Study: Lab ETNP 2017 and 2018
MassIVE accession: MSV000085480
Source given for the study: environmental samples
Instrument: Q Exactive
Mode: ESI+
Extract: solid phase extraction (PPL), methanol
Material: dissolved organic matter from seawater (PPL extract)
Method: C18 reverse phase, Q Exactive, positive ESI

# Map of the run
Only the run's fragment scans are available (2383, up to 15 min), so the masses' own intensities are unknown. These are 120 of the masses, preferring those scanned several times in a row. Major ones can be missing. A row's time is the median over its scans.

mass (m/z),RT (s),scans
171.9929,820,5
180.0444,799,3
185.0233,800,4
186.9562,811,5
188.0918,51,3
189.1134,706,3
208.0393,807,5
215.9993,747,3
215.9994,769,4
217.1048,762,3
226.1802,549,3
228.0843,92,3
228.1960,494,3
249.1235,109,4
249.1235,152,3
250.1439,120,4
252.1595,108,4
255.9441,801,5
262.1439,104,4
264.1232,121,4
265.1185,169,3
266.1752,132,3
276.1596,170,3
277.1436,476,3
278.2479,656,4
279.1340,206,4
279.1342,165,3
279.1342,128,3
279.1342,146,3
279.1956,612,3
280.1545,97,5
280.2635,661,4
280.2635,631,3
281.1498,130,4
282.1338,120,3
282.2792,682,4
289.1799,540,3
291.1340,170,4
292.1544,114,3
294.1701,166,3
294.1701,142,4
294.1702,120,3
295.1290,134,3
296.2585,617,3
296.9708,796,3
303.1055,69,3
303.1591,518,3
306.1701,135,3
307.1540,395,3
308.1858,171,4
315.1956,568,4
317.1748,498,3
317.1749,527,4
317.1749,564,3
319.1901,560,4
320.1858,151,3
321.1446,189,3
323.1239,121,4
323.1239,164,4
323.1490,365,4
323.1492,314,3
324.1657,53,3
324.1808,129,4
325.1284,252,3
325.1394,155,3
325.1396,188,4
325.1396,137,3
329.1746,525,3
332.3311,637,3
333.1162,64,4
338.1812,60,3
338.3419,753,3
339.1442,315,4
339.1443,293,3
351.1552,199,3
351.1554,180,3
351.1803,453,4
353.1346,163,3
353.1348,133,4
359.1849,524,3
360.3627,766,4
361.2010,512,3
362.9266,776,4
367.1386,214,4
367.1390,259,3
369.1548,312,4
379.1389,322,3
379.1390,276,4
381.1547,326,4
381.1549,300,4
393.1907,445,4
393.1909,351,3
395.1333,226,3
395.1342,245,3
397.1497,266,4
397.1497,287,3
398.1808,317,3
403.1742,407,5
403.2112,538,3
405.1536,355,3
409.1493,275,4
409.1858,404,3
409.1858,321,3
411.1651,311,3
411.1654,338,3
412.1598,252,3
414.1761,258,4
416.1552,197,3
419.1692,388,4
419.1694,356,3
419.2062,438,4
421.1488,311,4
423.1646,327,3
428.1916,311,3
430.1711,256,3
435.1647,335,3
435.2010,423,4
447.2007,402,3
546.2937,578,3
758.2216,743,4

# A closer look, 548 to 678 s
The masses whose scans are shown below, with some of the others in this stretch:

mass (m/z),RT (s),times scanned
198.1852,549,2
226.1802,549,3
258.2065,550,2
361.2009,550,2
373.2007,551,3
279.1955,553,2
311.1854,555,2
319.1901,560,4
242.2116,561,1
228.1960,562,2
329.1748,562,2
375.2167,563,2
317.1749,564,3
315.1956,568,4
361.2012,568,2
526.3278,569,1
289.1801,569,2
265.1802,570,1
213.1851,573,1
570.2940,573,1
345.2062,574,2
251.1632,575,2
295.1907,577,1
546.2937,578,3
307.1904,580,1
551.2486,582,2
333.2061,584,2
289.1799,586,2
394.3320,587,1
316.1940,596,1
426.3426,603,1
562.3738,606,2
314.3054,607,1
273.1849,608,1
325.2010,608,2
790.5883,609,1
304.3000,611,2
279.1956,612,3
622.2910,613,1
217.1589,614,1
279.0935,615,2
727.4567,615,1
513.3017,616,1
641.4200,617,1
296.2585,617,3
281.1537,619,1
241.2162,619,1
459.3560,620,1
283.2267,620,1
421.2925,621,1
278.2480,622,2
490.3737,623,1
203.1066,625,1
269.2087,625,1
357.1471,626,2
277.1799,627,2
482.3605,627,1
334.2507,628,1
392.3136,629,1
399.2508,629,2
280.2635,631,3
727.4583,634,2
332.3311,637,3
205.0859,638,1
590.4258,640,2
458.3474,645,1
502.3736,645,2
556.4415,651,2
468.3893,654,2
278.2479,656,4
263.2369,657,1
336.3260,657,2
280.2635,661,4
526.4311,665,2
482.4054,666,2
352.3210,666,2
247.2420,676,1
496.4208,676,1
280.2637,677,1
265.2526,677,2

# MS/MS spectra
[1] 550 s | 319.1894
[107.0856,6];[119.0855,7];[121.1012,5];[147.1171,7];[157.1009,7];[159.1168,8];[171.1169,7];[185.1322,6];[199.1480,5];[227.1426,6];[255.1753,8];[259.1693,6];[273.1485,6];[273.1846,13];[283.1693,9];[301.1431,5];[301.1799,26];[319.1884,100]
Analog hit: parthenolide | C=C1C(=O)OC2C1CCC(C)=CCCC1(C)OC21 | [M+H]+ | delta +70.0419 | +C4H6O. Formula C19H26O4, [M+H]+. Treat the relationship as a lead only.
Peak assignments: 319.1884 C19H27O4+ precursor | 301.1799 C19H25O3+ (loss of H2O) | 283.1693 C19H23O2+ (loss of 2 H2O) | 273.1846 C18H25O2+ (loss of CH2O2) | 273.1485 C17H21O3+ (loss of C2H6O) | 259.1693 C17H23O2+ (loss of C2H4O2) | 255.1753 C18H23O+ (loss of CH2O2 + H2O) | 227.1426 C16H19O+ (loss of C3H8O3) | 185.1322 C14H17+ (loss of C5H10O4) | 171.1169 C13H15+ (loss of C6H12O4) | 159.1168 C12H15+ (loss of C7H12O4) | 157.1009 C12H13+ (loss of C7H14O4) | 147.1171 C11H15+ (loss of C8H12O4) | 121.1012 C9H13+ (loss of C10H14O4) | 119.0855 C9H11+ | 107.0856 C8H11+

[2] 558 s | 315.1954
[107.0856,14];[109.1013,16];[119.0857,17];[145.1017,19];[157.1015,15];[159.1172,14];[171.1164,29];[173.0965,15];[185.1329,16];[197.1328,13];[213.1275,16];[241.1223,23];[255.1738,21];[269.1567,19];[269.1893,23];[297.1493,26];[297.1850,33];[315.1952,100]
The ion is C20H27O3+. Confidence 1.00.
Peak assignments: 315.1952 C20H27O3+ precursor | 297.1850 C20H25O2+ (loss of H2O) | 269.1893 C19H25O+ (loss of CH2O2) | 255.1738 C18H23O+ (loss of C2H4O2) | 241.1223 C16H17O2+ (loss of C4H10O) | 213.1275 C15H17O+ (loss of C5H10O2) | 197.1328 C15H17+ (loss of C5H10O3) | 185.1329 C14H17+ (loss of C6H10O3) | 173.0965 C12H13O+ (loss of C8H14O2) | 171.1164 C13H15+ (loss of C7H12O3) | 159.1172 C12H15+ (loss of C8H12O3) | 157.1015 C12H13+ (loss of C8H14O3) | 145.1017 C11H13+ (loss of C9H14O3) | 119.0857 C9H11+ (loss of C11H16O3) | 109.1013 C8H13+ | 107.0856 C8H11+

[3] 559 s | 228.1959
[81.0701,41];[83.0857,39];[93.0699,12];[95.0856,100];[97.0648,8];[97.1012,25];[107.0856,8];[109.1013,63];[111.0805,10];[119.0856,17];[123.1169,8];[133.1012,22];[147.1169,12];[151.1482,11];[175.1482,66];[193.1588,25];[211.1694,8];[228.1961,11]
The ion is C13H26NO2+. Confidence 1.00.
Peak assignments: 228.1961 C13H26NO2+ precursor | 211.1694 C13H23O2+ (loss of NH3) | 193.1588 C13H21O+ (loss of H2O + NH3) | 175.1482 C13H19+ (loss of 2 H2O + NH3) | 151.1482 C11H19+ (loss of C2H7NO2) | 147.1169 C11H15+ | 133.1012 C10H13+ | 123.1169 C9H15+ (loss of C4H11NO2) | 119.0856 C9H11+ | 111.0805 C7H11O+ (loss of C6H15NO) | 109.1013 C8H13+ (loss of C5H13NO2) | 107.0856 C8H11+ | 97.1012 C7H13+ (loss of C6H13NO2) | 97.0648 C6H9O+ (loss of C7H17NO) | 95.0856 C7H11+ (loss of C6H15NO2) | 93.0699 C7H9+ | 83.0857 C6H11+ (loss of C7H15NO2) | 81.0701 C6H9+ (loss of C7H17NO2)

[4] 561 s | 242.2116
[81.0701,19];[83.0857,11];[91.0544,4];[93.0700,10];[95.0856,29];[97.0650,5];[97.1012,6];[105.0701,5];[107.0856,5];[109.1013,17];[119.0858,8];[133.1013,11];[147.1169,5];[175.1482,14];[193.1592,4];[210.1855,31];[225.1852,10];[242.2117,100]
The ion is C14H28NO2+. Confidence 1.00.
Peak assignments: 242.2117 C14H28NO2+ precursor | 225.1852 C14H25O2+ (loss of NH3) | 210.1855 C13H24NO+ (loss of CH4O) | 193.1592 C13H21O+ | 175.1482 C13H19+ | 147.1169 C11H15+ | 133.1013 C10H13+ | 119.0858 C9H11+ | 109.1013 C8H13+ (loss of C6H15NO2) | 107.0856 C8H11+ | 105.0701 C8H9+ | 97.1012 C7H13+ (loss of C7H15NO2) | 97.0650 C6H9O+ (loss of C8H19NO) | 95.0856 C7H11+ (loss of C7H17NO2) | 93.0700 C7H9+ | 91.0544 C7H7+ | 83.0857 C6H11+ (loss of C8H17NO2) | 81.0701 C6H9+ (loss of C8H19NO2)

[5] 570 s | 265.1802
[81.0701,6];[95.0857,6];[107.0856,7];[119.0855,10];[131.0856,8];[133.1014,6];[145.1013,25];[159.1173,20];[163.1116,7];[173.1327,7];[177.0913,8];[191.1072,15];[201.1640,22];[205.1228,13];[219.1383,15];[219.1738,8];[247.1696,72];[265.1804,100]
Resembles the [M+H]+ spectrum of parthenolide (C=C1C(=O)OC2C1CCC(C)=CCCC1(C)OC21, m/z 249.1485); the precursor differs by +CH4. That gives C16H24O3 ([M+H]+). The scaffold is a hypothesis.
Peak assignments: 265.1804 C16H25O3+ precursor | 247.1696 C16H23O2+ (loss of H2O) | 219.1738 C15H23O+ (loss of CH2O2) | 219.1383 C14H19O2+ (loss of C2H6O) | 205.1228 C13H17O2+ (loss of C3H8O) | 201.1640 C15H21+ (loss of CH2O2 + H2O) | 191.1072 C12H15O2+ (loss of C4H10O) | 173.1327 C13H17+ (loss of C3H8O3) | 163.1116 C11H15O+ (loss of C5H10O2) | 159.1173 C12H15+ (loss of C4H10O3) | 145.1013 C11H13+ (loss of C5H12O3) | 133.1014 C10H13+ (loss of C6H12O3) | 131.0856 C10H11+ (loss of C6H14O3) | 119.0855 C9H11+ (loss of C7H14O3) | 107.0856 C8H11+ (loss of C8H14O3) | 95.0857 C7H11+ (loss of C9H14O3) | 81.0701 C6H9+ (loss of C10H16O3)

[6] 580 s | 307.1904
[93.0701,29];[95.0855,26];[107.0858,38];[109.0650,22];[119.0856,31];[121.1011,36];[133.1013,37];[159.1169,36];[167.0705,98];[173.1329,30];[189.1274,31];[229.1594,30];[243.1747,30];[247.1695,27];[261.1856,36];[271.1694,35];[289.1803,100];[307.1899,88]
Level 3: related to the [M+H-H2O]+ ion of 12,15-dihydroxy-7-methyl-8-oxabicyclo[11.3.0]hexadeca-2,10-dien-9-one, CC1CCCC=CC2CC(O)CC2C(O)C=CC(=O)O1, with +C2H4O (+44.0262 Da). That gives C18H27O4+. The link is tentative.
Peak assignments: 307.1899 C18H27O4+ precursor | 289.1803 C18H25O3+ (loss of H2O) | 271.1694 C18H23O2+ (loss of 2 H2O) | 261.1856 C17H25O2+ (loss of CH2O2) | 247.1695 C16H23O2+ (loss of C2H4O2) | 243.1747 C17H23O+ (loss of CH2O2 + H2O) | 229.1594 C16H21O+ (loss of C2H6O3) | 189.1274 C13H17O+ (loss of C5H10O3) | 173.1329 C13H17+ (loss of C5H10O4) | 159.1169 C12H15+ (loss of C6H12O4) | 133.1013 C10H13+ (loss of C8H14O4) | 121.1011 C9H13+ (loss of C9H14O4) | 119.0856 C9H11+ (loss of C9H16O4) | 107.0858 C8H11+ | 95.0855 C7H11+ | 93.0701 C7H9+

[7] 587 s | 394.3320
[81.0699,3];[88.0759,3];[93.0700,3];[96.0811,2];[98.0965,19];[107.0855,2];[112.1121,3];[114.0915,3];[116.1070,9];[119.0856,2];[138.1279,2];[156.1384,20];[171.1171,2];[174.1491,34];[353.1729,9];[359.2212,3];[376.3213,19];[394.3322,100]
Ion C24H44NO3+, likely [M+H]+ of C24H43NO3; structure open. Confidence 0.88.
Peak assignments: 394.3322 C24H44NO3+ precursor | 376.3213 C24H42NO2+ (loss of H2O) | 174.1491 C9H20NO2+ | 171.1171 C13H15+ | 156.1384 C9H18NO+ | 138.1279 C9H16N+ | 119.0856 C9H11+ | 116.1070 C6H14NO+ | 114.0915 C6H12NO+ | 112.1121 C7H14N+ | 107.0855 C8H11+ | 98.0965 C6H12N+ | 96.0811 C6H10N+ | 93.0700 C7H9+ | 88.0759 C4H10NO+ | 81.0699 C6H9+

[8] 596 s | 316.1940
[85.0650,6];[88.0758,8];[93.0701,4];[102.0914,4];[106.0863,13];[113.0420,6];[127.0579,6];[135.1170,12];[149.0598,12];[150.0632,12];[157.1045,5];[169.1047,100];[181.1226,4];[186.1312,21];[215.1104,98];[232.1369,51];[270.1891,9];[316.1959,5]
Ion C16H30NO3S+, likely [M+H]+ of C16H29NO3S; structure open. Confidence 0.94.
Peak assignments: 316.1959 C16H30NO3S+ precursor | 270.1891 C15H28NOS+ (loss of CH2O2) | 232.1369 C11H22NO2S+ (loss of C5H8O) | 215.1104 C11H19O2S+ (loss of C5H11NO) | 186.1312 C10H20NS+ (loss of C6H10O3) | 181.1226 C11H17O2+ (loss of C5H13NOS) | 169.1047 C10H17S+ (loss of C6H13NO3) | 157.1045 C9H17S+ (loss of C7H13NO3) | 149.0598 C9H9O2+ | 135.1170 C10H15+ (loss of C6H15NO3S) | 127.0579 C7H11S+ (loss of C9H19NO3) | 113.0420 C6H9S+ | 106.0863 C4H12NO2+ | 102.0914 C5H12NO+ | 93.0701 C7H9+ | 88.0758 C4H10NO+ | 85.0650 C5H9O+

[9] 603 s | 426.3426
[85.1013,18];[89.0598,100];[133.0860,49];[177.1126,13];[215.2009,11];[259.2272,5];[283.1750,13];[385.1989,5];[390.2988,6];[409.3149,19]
Tentatively CCCCCCCCCOCCOCCOCCOCCOCCOCCO (C21H44O7, [M+NH4]+). Confidence 0.64.
Ranked candidates for C21H44O7 [M+NH4]+: CCCCCCCCCOCCOCCOCCOCCOCCOCCO (0.64) | something else (0.36)
Peak assignments: 283.1750 C12H27O7+ (loss of C9H21N) | 215.2009 C13H27O2+ | 177.1126 C8H17O4+ | 133.0860 C6H13O3+ | 89.0598 C4H9O2+ | 85.1013 C6H13+

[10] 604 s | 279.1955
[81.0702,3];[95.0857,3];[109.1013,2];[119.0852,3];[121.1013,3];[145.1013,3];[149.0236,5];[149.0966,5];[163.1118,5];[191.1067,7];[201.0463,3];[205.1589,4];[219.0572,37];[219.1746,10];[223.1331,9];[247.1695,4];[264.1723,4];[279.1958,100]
Ion formula probably C17H27O3+.

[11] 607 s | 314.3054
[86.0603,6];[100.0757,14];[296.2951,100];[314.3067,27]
Ion C19H40NO2+, likely [M+H]+ of C19H39NO2; structure open. Confidence 0.90.
Peak assignments: 314.3067 C19H40NO2+ precursor | 296.2951 C19H38NO+ (loss of H2O) | 100.0757 C5H10NO+ | 86.0603 C4H8NO+

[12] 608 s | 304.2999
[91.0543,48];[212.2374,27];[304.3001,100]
Benzododecinium, CCCCCCCCCCCC[N+](C)(C)Cc1ccccc1 or a close isomer (C21H38N, [M]+). Confidence 0.97.
Peak assignments: 304.3001 C21H38N+ precursor | 212.2374 C14H30N+ (loss of C7H8) | 91.0543 C7H7+

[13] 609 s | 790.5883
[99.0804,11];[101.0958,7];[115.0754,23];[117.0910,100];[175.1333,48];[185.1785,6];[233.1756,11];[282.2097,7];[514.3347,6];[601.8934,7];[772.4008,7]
[M+NH4]+ of C39H80O14, probably CC(O)COC(C)COC(C)COC(C)COC(C)COC(C)COC(C)COC(C)COC(C)COC(C)COC(C)COC(C)COC(C)CO. Confidence 0.74.
Ranked candidates for C39H80O14 [M+NH4]+: CC(O)COC(C)COC(C)COC(C)COC(C)COC(C)COC(C)COC(C)COC(C)COC(C)COC(C)COC(C)COC(C)CO (0.74) | something else (0.26)
Peak assignments: 233.1756 C12H25O4+ | 175.1333 C9H19O3+ | 117.0910 C6H13O2+ | 115.0754 C6H11O2+ | 101.0958 C6H13O+ | 99.0804 C6H11O+

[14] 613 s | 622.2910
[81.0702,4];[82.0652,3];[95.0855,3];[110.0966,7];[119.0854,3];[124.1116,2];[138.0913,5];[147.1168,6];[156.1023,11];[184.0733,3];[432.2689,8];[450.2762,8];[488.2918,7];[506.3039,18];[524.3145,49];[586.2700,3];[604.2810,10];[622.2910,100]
Mass differences fit H2O to 604.2810, H3PO4 to 524.3145. Small ions: 156.1023 C8H14NO2+, 147.1168 C11H15+, 138.0913 C8H12NO+, 119.0854 C9H11+, 110.0966 C7H12N+, 95.0855 C7H11+, 82.0652 C5H8N+, 81.0702 C6H9+. Ranked ion formulas (unconfirmed): C33H46NNaO7P+ 0.25. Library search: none.

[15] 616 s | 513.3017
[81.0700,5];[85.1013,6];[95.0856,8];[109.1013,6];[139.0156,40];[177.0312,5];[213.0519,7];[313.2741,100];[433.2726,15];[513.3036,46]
Small ions: 109.1013 C8H13+, 95.0856 C7H11+, 85.1013 C6H13+, 81.0700 C6H9+. No confident formula. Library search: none.

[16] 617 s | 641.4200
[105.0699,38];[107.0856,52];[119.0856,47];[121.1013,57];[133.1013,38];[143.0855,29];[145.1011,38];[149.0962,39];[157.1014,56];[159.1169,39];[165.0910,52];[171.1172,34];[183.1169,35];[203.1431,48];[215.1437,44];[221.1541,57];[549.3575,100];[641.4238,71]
The ion is C42H57O5+. Confidence 0.95. Likely class: Prenol lipids.
Ranked candidates for C42H58O6 [M+H-H2O]+: Fucoxanthin, CC(=O)OC1CC(C)(C)C(=C=CC(C)=CC=CC(C)=CC=CC=C(C)C=CC=C(C)C(=O)CC23OC2(C)CC(O)CC3(C)C)C(C)(O)C1 (0.23) | something else (0.77)
Peak assignments: 641.4238 C42H57O5+ precursor | 549.3575 C35H49O5+ (loss of C7H8) | 221.1541 C14H21O2+ | 215.1437 C15H19O+ | 203.1431 C14H19O+ | 183.1169 C14H15+ | 171.1172 C13H15+ | 165.0910 C10H13O2+ | 159.1169 C12H15+ | 157.1014 C12H13+ | 149.0962 C10H13O+ | 145.1011 C11H13+ | 143.0855 C11H11+ | 133.1013 C10H13+ | 121.1013 C9H13+ | 119.0856 C9H11+ | 107.0856 C8H11+ | 105.0699 C8H9+

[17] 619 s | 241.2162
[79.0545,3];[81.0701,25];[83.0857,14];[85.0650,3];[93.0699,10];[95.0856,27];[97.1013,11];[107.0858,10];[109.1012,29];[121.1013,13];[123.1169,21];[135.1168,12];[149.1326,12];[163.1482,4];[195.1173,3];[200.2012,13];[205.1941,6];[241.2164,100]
Ion C15H29O2+, likely [M+H]+ of C15H28O2; structure open. Confidence 0.88.
Peak assignments: 241.2164 C15H29O2+ precursor | 163.1482 C12H19+ | 123.1169 C9H15+ (loss of C6H14O2) | 121.1013 C9H13+ | 109.1012 C8H13+ (loss of C7H16O2) | 107.0858 C8H11+ | 97.1013 C7H13+ (loss of C8H16O2) | 95.0856 C7H11+ (loss of C8H18O2) | 93.0699 C7H9+ | 85.0650 C5H9O+ (loss of C10H20O) | 83.0857 C6H11+ (loss of C9H18O2) | 81.0701 C6H9+ (loss of C9H20O2) | 79.0545 C6H7+

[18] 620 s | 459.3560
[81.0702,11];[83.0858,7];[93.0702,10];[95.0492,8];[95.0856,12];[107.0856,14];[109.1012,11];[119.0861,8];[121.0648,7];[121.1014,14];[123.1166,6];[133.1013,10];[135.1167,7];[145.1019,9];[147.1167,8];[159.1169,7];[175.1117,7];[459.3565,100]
Ion formula probably C26H48N2NaO3+. Another ion of the same compound would help confirm this. Confidence 0.88.
Peak assignments: 459.3565 C26H48N2NaO3+ precursor | 175.1117 C12H15O+ | 159.1169 C12H15+ | 147.1167 C11H15+ | 145.1019 C11H13+ | 135.1167 C10H15+ | 133.1013 C10H13+ | 123.1166 C9H15+ | 121.1014 C9H13+ | 121.0648 C8H9O+ | 119.0861 C9H11+ | 109.1012 C8H13+ | 107.0856 C8H11+ | 95.0856 C7H11+ | 95.0492 C6H7O+ | 93.0702 C7H9+ | 83.0858 C6H11+ | 81.0702 C6H9+

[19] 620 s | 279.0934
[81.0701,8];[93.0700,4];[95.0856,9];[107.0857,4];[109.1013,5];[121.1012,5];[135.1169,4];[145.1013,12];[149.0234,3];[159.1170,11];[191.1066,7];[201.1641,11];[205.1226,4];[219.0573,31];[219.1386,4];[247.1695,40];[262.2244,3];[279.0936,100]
The ion is C18H16OP+.

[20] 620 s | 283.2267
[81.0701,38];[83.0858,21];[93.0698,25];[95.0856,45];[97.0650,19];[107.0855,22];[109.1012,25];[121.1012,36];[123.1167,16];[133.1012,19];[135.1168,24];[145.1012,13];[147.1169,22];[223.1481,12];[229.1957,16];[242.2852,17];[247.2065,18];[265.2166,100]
The ion is C17H31O3+. Confidence 0.99.
Peak assignments: 265.2166 C17H29O2+ (loss of H2O) | 247.2065 C17H27O+ (loss of 2 H2O) | 229.1957 C17H25+ (loss of 3 H2O) | 147.1169 C11H15+ | 145.1012 C11H13+ | 135.1168 C10H15+ (loss of C7H16O3) | 133.1012 C10H13+ | 123.1167 C9H15+ (loss of C8H16O3) | 121.1012 C9H13+ (loss of C8H18O3) | 109.1012 C8H13+ (loss of C9H18O3) | 107.0855 C8H11+ (loss of C9H20O3) | 97.0650 C6H9O+ (loss of C11H22O2) | 95.0856 C7H11+ (loss of C10H20O3) | 93.0698 C7H9+ (loss of C10H22O3) | 83.0858 C6H11+ | 81.0701 C6H9+

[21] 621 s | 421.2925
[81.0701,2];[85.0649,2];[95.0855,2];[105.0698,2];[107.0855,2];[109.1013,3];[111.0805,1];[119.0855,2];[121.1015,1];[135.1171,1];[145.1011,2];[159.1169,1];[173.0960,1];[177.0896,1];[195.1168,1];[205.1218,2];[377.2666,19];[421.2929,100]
Ion formula probably C23H42NaO5+. Another ion of the same compound would help confirm this. Confidence 0.70.
Peak assignments: 421.2929 C23H42NaO5+ precursor | 377.2666 C21H38NaO4+ (loss of C2H4O) | 205.1218 C13H17O2+ | 195.1168 C15H15+ | 177.0896 C9H14NaO2+ | 173.0960 C12H13O+ | 159.1169 C12H15+ | 145.1011 C11H13+ | 135.1171 C10H15+ | 121.1015 C9H13+ | 119.0855 C9H11+ | 111.0805 C7H11O+ | 109.1013 C8H13+ | 107.0855 C8H11+ | 105.0698 C8H9+ | 95.0855 C7H11+ | 85.0649 C5H9O+ | 81.0701 C6H9+

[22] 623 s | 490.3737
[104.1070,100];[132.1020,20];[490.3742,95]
[M+H]+ of C26H51NO7; probably LDGCC 16:0, CCCCCCCCCCCCCCCC(=O)OCC(O)COC(OCC[N+](C)(C)C)C(=O)[O-] or a near isomer. Confidence 0.84.
Peak assignments: 490.3742 C26H52NO7+ precursor | 132.1020 C6H14NO2+ | 104.1070 C5H14NO+

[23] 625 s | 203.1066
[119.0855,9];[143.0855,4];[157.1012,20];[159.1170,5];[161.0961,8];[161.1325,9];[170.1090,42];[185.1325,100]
The ion is C13H15O2+.

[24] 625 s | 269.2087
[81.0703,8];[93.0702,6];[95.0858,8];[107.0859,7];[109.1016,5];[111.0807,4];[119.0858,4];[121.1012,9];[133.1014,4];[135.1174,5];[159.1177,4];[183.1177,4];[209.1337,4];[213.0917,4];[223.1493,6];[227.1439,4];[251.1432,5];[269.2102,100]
Ion formula probably C14H30NaO3+. Another ion of the same compound would help confirm this.

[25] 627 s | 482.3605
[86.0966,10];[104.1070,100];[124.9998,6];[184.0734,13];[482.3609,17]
Probably LPC O-16:0, C24H52NO6P, as [M+H]+. Confidence 0.84.
Peak assignments: 482.3609 C24H53NO6P+ precursor | 184.0734 C5H15NO4P+ | 124.9998 C2H6O4P+ | 104.1070 C5H14NO+ | 86.0966 C5H12N+

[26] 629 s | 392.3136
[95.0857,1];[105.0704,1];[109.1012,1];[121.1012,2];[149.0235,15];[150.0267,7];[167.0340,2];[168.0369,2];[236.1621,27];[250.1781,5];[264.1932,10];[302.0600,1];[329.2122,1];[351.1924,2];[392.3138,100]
The ion is C22H43NNaO3+. Another ion of the same compound would help confirm this. Confidence 0.96.
Peak assignments: 392.3138 C22H43NNaO3+ precursor | 264.1932 C14H27NNaO2+ (loss of C8H16O) | 250.1781 C13H25NNaO2+ (loss of C9H18O) | 236.1621 C12H23NNaO2+ (loss of C10H20O) | 121.1012 C9H13+ | 109.1012 C8H13+ | 105.0704 C8H9+ | 95.0857 C7H11+

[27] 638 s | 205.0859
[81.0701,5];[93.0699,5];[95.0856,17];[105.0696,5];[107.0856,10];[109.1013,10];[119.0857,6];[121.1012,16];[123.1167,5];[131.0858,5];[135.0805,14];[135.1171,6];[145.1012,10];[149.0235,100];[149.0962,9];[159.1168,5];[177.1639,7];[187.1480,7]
The ion is C12H13O3+. Confidence 1.00.
Peak assignments: 149.0962 C10H13O+ (loss of C2O2) | 149.0235 C8H5O3+ (loss of C4H8) | 135.0805 C9H11O+ (loss of C3H2O2) | 131.0858 C10H11+ (loss of C2H2O3) | 121.1012 C9H13+ (loss of C3O3) | 119.0857 C9H11+ (loss of C3H2O3) | 107.0856 C8H11+ (loss of C4H2O3) | 105.0696 C8H9+ (loss of C4H4O3) | 93.0699 C7H9+ (loss of C5H4O3) | 81.0701 C6H9+ (loss of C6H4O3)

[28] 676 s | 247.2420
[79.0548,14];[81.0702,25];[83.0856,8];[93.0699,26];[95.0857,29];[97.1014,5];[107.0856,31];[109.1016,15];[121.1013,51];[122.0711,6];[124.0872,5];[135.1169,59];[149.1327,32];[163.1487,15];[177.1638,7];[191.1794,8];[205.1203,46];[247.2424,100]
The ion is C18H31+. May be an in-source fragment. Confidence 1.00.
Peak assignments: 247.2424 C18H31+ precursor | 191.1794 C14H23+ (loss of C4H8) | 177.1638 C13H21+ (loss of C5H10) | 163.1487 C12H19+ (loss of C6H12) | 149.1327 C11H17+ (loss of C7H14) | 135.1169 C10H15+ (loss of C8H16) | 121.1013 C9H13+ (loss of C9H18) | 109.1016 C8H13+ (loss of C10H18) | 107.0856 C8H11+ (loss of C10H20) | 97.1014 C7H13+ (loss of C11H18) | 95.0857 C7H11+ (loss of C11H20) | 93.0699 C7H9+ (loss of C11H22) | 83.0856 C6H11+ (loss of C12H20) | 81.0702 C6H9+ (loss of C12H22) | 79.0548 C6H7+ (loss of C12H24)

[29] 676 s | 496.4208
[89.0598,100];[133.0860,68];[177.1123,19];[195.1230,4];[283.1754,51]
Ion C26H58NO7+, likely [M+NH4]+ of C26H54O7; structure open. Confidence 0.91. Likely class: Organooxygen compounds.
Peak assignments: 283.1754 C12H27O7+ | 195.1230 C8H19O5+

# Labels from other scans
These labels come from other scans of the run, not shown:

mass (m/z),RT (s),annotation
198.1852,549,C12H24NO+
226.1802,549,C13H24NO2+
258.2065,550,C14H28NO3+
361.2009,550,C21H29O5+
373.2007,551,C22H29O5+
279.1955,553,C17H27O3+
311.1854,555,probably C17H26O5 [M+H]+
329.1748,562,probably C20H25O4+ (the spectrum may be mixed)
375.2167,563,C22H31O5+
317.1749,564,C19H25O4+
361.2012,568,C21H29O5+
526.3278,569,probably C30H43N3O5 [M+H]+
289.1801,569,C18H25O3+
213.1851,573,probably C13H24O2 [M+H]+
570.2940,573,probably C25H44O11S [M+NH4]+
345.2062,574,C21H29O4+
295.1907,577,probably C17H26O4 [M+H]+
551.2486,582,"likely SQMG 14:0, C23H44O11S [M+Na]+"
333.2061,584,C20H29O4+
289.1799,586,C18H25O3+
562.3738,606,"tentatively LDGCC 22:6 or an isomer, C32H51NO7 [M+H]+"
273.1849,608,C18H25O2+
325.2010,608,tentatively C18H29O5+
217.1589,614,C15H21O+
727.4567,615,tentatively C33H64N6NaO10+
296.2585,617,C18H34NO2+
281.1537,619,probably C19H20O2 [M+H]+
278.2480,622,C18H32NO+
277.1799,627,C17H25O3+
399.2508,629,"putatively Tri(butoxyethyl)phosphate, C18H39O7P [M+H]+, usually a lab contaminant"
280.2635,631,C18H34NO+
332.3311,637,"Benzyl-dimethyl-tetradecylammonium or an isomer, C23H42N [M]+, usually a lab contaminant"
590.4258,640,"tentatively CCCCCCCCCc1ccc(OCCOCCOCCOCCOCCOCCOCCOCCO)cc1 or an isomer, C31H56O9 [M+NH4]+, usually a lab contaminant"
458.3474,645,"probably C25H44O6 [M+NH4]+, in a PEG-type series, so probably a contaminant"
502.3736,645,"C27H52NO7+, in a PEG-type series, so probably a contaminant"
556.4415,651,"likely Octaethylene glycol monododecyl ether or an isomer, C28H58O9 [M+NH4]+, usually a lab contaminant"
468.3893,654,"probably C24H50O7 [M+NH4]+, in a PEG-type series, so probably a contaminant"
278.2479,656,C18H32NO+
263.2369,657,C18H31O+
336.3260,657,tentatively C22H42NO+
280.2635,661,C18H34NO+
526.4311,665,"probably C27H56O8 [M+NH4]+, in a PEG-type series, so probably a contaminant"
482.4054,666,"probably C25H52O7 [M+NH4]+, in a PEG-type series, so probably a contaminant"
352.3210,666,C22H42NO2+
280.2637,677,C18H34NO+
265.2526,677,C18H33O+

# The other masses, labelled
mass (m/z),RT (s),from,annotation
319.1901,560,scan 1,probably C19H26O4 [M+H]+
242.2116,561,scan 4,C14H28NO2+
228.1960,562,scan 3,C13H26NO2+
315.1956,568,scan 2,C20H27O3+
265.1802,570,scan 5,probably C16H24O3 [M+H]+
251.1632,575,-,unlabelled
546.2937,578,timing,probably [M+NH4]+ of the molecule that gives 551.2486 (likely SQMG 14:0)
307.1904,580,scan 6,C18H27O4+
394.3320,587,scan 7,probably C24H43NO3 [M+H]+
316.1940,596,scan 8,probably C16H29NO3S [M+H]+
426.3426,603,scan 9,"tentatively CCCCCCCCCOCCOCCOCCOCCOCCOCCO, C21H44O7 [M+NH4]+, usually a lab contaminant"
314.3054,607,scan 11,probably C19H39NO2 [M+H]+
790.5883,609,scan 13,"likely CC(O)COC(C)COC(C)COC(C)COC(C)COC(C)COC(C)COC(C)COC(C)COC(C)COC(C)COC(C)COC(C)CO, C39H80O14 [M+NH4]+, usually a lab contaminant"
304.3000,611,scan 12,"Benzododecinium or an isomer, C21H38N [M]+, usually a lab contaminant"
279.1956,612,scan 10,tentatively C17H27O3+
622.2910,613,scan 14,unlabelled
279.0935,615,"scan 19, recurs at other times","probably C18H16OP+ (perhaps background, or a peak's tail)"
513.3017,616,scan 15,unlabelled
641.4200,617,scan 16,C42H57O5+
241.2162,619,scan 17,probably C15H28O2 [M+H]+
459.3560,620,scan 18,tentatively C26H48N2NaO3+
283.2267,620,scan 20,C17H31O3+
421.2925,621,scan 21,tentatively C23H42NaO5+
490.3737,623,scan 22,"likely LDGCC 16:0 or an isomer, C26H51NO7 [M+H]+"
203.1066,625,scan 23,probably C13H15O2+
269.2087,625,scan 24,tentatively C14H30NaO3+
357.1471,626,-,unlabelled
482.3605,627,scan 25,"likely LPC O-16:0, C24H52NO6P [M+H]+"
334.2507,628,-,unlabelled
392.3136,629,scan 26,probably C22H43NNaO3+
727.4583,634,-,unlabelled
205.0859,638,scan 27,C12H13O3+
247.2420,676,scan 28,C18H31+
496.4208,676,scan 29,"probably C26H54O7 [M+NH4]+, in a PEG-type series, so probably a contaminant"

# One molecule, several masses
- At 582 s, 2 masses probably come from one molecule, likely SQMG 14:0 (C23H44O11S): 551.2486 [M+Na]+ and 546.2937 [M+NH4]+.